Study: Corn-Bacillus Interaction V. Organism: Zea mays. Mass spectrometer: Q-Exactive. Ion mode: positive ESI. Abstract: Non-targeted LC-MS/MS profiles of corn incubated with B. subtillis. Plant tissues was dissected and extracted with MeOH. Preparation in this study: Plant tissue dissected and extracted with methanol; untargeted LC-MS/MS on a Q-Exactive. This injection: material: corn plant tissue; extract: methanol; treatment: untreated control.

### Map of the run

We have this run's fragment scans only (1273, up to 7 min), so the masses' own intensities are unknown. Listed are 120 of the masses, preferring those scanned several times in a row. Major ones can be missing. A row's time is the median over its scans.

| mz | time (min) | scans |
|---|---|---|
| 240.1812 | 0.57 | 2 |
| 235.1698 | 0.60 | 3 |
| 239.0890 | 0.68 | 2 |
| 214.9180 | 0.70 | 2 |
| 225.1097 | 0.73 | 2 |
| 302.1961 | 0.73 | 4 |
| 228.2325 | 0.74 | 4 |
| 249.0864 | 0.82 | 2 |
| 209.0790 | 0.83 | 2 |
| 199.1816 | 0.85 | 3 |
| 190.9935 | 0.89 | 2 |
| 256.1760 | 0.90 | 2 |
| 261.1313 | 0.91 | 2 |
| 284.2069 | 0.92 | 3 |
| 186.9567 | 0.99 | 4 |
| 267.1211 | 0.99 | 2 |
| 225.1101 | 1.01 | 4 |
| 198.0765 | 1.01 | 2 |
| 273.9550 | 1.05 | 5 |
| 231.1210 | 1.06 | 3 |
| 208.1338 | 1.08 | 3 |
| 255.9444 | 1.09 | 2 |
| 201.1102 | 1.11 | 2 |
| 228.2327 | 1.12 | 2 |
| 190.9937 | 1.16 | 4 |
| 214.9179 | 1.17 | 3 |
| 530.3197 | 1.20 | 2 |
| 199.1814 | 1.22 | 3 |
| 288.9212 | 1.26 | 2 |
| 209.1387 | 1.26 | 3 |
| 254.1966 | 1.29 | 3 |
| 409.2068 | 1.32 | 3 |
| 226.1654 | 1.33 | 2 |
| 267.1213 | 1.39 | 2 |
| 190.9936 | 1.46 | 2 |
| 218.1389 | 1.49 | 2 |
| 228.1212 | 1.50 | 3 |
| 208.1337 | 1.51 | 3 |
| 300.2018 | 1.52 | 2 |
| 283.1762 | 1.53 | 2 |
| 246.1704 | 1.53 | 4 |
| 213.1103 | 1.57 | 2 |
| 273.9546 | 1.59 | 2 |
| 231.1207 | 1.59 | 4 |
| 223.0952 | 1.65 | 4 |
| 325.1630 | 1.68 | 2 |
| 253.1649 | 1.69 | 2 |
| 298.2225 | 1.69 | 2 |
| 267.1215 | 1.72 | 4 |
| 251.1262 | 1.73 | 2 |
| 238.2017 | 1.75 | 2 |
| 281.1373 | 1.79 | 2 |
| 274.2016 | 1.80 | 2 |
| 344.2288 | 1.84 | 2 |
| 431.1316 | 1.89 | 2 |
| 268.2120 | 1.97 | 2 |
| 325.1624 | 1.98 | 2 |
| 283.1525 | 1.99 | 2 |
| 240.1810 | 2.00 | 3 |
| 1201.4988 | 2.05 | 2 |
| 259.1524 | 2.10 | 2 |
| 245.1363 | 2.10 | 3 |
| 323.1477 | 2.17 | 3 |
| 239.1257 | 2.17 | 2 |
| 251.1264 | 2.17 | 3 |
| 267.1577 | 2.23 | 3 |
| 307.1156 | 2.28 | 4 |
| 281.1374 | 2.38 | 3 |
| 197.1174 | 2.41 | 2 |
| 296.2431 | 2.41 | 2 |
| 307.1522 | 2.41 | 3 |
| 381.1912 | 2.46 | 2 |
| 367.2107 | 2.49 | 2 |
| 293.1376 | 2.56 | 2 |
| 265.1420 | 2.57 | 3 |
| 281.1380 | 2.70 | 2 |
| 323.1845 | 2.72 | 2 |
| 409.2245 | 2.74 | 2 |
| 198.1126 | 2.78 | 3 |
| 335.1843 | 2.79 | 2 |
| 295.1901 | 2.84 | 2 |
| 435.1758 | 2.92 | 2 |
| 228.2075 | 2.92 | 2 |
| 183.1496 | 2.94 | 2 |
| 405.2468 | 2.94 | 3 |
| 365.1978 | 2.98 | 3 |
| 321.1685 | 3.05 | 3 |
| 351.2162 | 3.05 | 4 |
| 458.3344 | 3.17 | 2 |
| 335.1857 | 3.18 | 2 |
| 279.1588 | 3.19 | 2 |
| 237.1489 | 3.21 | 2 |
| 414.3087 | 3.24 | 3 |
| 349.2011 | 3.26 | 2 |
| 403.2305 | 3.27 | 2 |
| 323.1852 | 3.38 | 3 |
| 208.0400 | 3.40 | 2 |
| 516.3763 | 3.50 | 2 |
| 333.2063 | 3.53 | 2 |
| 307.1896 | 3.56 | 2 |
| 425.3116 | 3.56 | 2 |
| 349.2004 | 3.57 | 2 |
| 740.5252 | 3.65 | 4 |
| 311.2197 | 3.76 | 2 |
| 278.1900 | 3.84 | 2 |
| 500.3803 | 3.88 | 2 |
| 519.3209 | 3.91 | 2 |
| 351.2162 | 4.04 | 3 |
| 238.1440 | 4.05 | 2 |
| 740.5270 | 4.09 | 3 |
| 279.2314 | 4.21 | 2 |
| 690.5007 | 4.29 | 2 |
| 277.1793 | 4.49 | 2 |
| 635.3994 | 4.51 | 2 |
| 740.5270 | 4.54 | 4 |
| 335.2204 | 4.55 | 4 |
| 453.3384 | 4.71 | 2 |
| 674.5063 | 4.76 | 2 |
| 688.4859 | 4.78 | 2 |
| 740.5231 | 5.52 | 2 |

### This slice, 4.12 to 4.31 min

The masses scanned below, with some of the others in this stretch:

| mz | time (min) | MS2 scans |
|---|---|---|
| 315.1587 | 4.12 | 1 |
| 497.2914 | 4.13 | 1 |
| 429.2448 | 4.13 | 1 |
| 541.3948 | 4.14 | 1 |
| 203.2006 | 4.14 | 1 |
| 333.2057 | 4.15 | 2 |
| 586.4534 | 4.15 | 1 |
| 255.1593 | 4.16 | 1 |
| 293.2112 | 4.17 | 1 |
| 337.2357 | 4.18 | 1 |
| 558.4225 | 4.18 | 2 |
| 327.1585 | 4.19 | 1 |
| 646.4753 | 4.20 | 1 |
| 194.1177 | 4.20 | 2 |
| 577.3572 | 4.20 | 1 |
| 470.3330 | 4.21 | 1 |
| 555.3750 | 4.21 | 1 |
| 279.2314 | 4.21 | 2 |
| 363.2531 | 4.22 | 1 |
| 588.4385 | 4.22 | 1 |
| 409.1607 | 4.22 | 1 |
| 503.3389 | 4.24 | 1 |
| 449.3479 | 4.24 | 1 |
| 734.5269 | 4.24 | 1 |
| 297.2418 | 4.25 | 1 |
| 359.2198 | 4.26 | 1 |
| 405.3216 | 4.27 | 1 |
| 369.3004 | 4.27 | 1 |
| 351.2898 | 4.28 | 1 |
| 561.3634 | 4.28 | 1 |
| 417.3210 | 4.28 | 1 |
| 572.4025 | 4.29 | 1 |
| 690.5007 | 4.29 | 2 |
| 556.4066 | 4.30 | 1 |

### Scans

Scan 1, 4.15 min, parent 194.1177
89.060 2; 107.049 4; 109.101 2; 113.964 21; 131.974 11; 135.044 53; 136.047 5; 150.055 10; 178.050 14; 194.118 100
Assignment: Ion C11H16NO2+, likely [M+H]+ of C11H15NO2; structure open. (p = 0.73)

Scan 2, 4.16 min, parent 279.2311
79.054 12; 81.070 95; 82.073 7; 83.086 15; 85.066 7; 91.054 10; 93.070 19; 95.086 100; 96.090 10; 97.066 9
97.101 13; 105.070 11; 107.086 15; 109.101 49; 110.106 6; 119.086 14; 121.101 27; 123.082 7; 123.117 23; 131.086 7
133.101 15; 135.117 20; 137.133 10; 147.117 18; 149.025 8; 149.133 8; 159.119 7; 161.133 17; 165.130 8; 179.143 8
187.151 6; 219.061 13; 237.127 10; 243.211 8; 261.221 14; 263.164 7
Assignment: Assigned product ions: 135.117 C10H15+, 123.117 C9H15+, 121.101 C9H13+, 109.101 C8H13+, 95.086 C7H11+, 81.070 C6H9+. Probably FA 18:3, C18H30O2, as [M+H]+. (p = 0.81)

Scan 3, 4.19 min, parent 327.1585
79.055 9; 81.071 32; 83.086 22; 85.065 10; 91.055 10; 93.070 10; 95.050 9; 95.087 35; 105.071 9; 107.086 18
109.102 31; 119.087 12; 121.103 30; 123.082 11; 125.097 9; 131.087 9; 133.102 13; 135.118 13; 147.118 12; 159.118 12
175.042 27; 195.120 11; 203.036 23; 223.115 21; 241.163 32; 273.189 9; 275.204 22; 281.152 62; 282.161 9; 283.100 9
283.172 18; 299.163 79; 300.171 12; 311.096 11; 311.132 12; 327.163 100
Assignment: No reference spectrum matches. No confident formula. Mass differences fit CO to 299.163, CH2O2 to 281.152. By mass alone: 109.102 C8H13+, 107.086 C8H11+, 95.087 C7H11+, 83.086 C6H11+, 81.071 C6H9+.

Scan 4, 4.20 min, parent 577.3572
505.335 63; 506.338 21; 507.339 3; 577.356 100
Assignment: Tentative composition C27H54NaO11+. This scan alone may not settle the call. (p = 0.73).
Candidates for C27H54O11 [M+Na]+, with the chance of each:
  CCCCCCCCOCCOCCOCCOCCOCCOCCOCCOCCOCCC(=O)O 0.32
  something else 0.68

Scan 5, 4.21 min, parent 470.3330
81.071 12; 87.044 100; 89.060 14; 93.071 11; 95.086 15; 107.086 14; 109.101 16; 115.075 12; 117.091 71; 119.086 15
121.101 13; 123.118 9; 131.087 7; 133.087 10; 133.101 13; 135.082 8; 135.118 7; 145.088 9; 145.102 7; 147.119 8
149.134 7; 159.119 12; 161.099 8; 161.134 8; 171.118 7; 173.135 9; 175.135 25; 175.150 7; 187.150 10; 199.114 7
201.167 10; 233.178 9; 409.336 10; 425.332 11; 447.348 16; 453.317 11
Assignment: Assigned product ions: 117.091 C6H13O2+, 109.101 C8H13+, 95.086 C7H11+, 87.044 C4H7O2+. The ion is C22H48NO9+. (p = 0.94) Likely class: Organooxygen compounds.

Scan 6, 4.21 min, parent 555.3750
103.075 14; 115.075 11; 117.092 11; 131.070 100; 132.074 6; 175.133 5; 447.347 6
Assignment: Fragment formulas: 131.070 C6H11O3+, 117.092 C6H13O2+, 115.075 C6H11O2+, 103.075 C5H11O2+. Ion C27H55O11+, likely [M+H]+ of C27H54O11; structure open. (p = 0.85).
Candidates for C27H54O11 [M+H]+, with the chance of each:
  CC(O)COC(C)COC(C)COC(C)COC(C)COC(C)COC(C)COC(C)COC(C)C(=O)O (in silico) 0.14
  CC(O)COC(C)COC(C)COC(C)C(=O)OC(C)COC(C)COC(C)COC(C)COC(C)CO 0.08
  CC(O)COC(C)COC(C)COC(C)COC(C)COC(C)COC(C)COC(C)COCCC(=O)O 0.07
  something else 0.71

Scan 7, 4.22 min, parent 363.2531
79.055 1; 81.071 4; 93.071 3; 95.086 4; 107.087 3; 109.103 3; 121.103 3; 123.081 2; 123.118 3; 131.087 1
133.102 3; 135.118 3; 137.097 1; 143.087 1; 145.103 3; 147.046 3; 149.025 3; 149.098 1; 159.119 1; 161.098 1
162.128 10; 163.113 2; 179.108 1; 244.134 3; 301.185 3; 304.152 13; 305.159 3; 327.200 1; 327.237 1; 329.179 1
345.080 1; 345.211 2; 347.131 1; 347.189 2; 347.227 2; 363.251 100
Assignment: Peaks explained: 133.102 C10H13+, 109.103 C8H13+, 107.087 C8H11+, 95.086 C7H11+, 93.071 C7H9+, 81.071 C6H9+. Ion C20H36NaO4+, likely [M+Na]+ of C20H36O4; structure open.

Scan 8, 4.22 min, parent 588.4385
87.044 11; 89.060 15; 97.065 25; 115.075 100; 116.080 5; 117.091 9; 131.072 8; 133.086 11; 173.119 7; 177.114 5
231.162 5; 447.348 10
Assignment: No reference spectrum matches. No confident formula. By mass alone: 89.060 C4H9O2+, 87.044 C4H7O2+.

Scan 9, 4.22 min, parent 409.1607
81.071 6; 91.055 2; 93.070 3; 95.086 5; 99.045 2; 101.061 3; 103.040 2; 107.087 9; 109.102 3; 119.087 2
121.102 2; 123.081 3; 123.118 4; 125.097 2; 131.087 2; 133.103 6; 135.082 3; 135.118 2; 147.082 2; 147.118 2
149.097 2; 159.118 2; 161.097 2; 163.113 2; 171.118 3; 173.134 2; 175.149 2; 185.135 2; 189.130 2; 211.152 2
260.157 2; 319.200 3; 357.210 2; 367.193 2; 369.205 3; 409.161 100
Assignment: Tentative composition C22H26NaO6+. This scan alone may not settle the call. (p = 0.74).
Candidates for C22H26O6 [M+Na]+, with the chance of each:
  eudesmin, COc1ccc(C2OCC3C(c4ccc(OC)c(OC)c4)OCC23)cc1OC 0.14
  something else 0.86

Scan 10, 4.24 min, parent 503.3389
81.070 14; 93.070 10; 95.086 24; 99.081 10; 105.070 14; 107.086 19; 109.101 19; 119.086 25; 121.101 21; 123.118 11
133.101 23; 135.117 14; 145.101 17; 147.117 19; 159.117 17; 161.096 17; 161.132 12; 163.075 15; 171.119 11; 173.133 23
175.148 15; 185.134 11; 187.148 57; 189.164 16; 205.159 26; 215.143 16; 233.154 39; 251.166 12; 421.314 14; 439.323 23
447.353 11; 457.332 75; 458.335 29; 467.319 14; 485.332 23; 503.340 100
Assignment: Assigned ions: 233.154 C15H21O2+, 205.159 C14H21O+, 187.148 C14H19+. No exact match. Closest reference: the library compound, C=C(C)C1CCC2(C(=O)O)CCC3(C)C(CCC4C5(C)CCC(=O)C(C)(C)C5C(O)CC43C)C12 ([M+H]+ 471.3469), shifted by +31.9898 (+O2). That gives C30H46O6 ([M+H]+). Treat the relationship as a lead only.

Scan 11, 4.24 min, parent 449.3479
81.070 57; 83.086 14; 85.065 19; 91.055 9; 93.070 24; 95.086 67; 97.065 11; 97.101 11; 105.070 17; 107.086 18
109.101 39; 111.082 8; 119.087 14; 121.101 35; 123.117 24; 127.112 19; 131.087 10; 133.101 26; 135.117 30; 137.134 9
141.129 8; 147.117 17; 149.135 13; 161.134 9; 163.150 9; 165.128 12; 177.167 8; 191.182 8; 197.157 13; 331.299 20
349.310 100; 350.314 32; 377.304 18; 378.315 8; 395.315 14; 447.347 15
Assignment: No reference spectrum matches. Tentative formulas, best first: C24H49O7+ 0.31; C25H45N4O3+ 0.10. Mass differences fit 3 H2O to 395.315. By mass alone: 135.117 C10H15+, 121.101 C9H13+, 109.101 C8H13+, 95.086 C7H11+, 81.070 C6H9+.

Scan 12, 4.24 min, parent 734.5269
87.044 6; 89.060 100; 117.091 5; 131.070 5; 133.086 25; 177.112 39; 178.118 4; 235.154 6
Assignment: Fragment formulas: 177.112 C8H17O4+, 133.086 C6H13O3+, 89.060 C4H9O2+. Ion C35H76NO14+, likely [M+NH4]+ of C35H72O14; structure open. (p = 0.76).
Candidates for C35H72O14 [M+NH4]+, with the chance of each:
  CC(CO)OCC(C)OCC(C)OCC(C)OCC(C)OCC(C)OCC(C)OCC(C)OCC(C)OCCOCCOCCOCCO (in silico) 0.14
  CCCCCCCCCOCCOCCOCCOCCOCCOCCOCCOCCOCCOCCOCCOCCOCCO 0.05
  something else 0.81

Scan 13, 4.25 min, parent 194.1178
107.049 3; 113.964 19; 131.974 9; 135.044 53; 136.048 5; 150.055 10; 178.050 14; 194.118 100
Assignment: Ion C11H16NO2+, likely [M+H]+ of C11H15NO2; structure open. (p = 0.73)

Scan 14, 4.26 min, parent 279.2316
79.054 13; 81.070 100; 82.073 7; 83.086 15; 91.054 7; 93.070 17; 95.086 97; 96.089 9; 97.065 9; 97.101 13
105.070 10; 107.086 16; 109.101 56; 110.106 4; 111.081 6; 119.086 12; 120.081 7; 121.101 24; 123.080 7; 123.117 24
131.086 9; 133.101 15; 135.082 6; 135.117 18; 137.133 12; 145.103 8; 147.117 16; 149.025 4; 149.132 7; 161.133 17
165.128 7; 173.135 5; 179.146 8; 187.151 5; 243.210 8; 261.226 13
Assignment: Fragments: 109.101 C8H13+, 95.086 C7H11+, 81.070 C6H9+. Probably FA 18:3, C18H30O2, as [M+H]+. (p = 0.82)

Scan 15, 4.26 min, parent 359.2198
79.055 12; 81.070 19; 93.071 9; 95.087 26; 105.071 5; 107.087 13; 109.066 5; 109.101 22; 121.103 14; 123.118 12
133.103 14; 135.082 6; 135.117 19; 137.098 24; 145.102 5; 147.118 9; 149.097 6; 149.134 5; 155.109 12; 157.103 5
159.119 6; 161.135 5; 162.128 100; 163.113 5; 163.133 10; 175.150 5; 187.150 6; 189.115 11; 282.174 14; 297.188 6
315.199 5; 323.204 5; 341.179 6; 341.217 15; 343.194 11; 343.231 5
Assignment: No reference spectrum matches. No confident formula. By mass alone: 162.128 C11H16N+, 135.117 C10H15+, 109.101 C8H13+, 95.087 C7H11+, 81.070 C6H9+.

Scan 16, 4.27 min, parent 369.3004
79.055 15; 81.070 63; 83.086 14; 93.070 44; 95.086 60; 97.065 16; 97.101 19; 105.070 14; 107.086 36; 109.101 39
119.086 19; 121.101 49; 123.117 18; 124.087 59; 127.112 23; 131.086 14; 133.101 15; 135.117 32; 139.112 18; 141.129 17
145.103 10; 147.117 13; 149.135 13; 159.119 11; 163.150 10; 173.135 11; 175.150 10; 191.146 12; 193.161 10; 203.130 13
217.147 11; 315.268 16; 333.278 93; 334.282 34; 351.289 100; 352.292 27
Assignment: Assigned product ions: 351.289 C22H39O3+, 333.278 C22H37O2+, 121.101 C9H13+, 95.086 C7H11+, 93.070 C7H9+, 81.070 C6H9+. A weak lead: FA 22:2;O2, C22H40O4, [M+H]+. (p = 0.53)

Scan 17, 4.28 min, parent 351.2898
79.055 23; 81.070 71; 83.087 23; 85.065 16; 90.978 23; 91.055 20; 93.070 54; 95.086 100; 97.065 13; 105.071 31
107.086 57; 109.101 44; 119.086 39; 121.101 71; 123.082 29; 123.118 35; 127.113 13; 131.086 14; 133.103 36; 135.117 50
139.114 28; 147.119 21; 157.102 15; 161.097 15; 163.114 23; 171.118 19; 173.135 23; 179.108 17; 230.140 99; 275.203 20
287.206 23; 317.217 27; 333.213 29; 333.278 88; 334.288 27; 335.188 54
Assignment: Appears at about the same time as scan 16, and together they fit one molecule, C22H40O4, as [M+H]+ there and [M+H-H2O]+ here. So this ion is probably C22H39O3+.

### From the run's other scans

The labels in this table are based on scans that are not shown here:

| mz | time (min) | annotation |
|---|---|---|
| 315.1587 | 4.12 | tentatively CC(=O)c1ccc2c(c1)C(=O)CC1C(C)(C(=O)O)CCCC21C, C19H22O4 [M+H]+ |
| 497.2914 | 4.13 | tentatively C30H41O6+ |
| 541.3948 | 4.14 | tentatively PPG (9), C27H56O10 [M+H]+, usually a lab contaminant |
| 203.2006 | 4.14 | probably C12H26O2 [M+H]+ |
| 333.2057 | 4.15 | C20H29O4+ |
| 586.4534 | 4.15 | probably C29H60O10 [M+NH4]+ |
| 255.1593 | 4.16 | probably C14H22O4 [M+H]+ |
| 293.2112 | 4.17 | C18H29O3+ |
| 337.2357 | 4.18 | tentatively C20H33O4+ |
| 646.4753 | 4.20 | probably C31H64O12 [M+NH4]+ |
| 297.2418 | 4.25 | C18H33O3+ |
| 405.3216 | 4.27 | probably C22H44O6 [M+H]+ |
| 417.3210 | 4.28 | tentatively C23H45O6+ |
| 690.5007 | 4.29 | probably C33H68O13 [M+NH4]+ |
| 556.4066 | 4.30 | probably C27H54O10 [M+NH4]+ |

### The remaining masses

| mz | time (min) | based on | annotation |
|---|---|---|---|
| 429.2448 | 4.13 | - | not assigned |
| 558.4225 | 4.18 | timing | probably [M+NH4]+ of the molecule that gives 541.3948 (tentatively PPG (9)), usually a lab contaminant |
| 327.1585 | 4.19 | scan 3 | not assigned |
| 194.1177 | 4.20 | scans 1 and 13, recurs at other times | probably C11H15NO2 [M+H]+ (perhaps background, or a peak's tail) |
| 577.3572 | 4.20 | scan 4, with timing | probably [M+Na]+ of the molecule that gives 555.3750 (C27H54O11) |
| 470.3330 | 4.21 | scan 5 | C22H48NO9+ |
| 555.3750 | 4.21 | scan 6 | probably C27H54O11 [M+H]+ |
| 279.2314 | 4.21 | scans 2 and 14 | likely FA 18:3, C18H30O2 [M+H]+ |
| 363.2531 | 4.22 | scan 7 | probably C20H36O4 [M+Na]+ |
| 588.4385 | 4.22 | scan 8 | not assigned |
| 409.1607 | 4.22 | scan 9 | tentatively C22H26NaO6+ |
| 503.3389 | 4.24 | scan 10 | probably C30H46O6 [M+H]+ |
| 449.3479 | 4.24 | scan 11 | not assigned |
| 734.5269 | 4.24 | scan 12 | probably C35H72O14 [M+NH4]+ |
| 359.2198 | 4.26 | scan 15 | not assigned |
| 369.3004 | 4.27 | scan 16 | tentatively FA 22:2;O2, C22H40O4 [M+H]+ |
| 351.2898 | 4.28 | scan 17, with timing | probably [M+H-H2O]+ of the molecule that gives 369.3004 (tentatively FA 22:2;O2) |
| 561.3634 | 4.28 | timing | probably [M+Na]+ of the molecule that gives 556.4066 (C27H54O10) |
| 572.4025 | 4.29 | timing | probably [M+NH4]+ of the molecule that gives 555.3750 (C27H54O11) |

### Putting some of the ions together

- At 4.14 min, 2 masses probably come from one molecule, tentatively PPG (9) (C27H56O10), usually a lab contaminant: 541.3948 [M+H]+ and 558.4225 [M+NH4]+.
- At 4.21 min, 3 masses probably come from one molecule, C27H54O11: 555.3750 [M+H]+, 577.3572 [M+Na]+ and 572.4025 [M+NH4]+.
- At 4.27 min, 2 masses probably come from one molecule, tentatively FA 22:2;O2 (C22H40O4): 369.3004 [M+H]+ and 351.2898 [M+H-H2O]+.
- At 4.30 min, 2 masses probably come from one molecule, C27H54O10: 556.4066 [M+NH4]+ and 561.3634 [M+Na]+.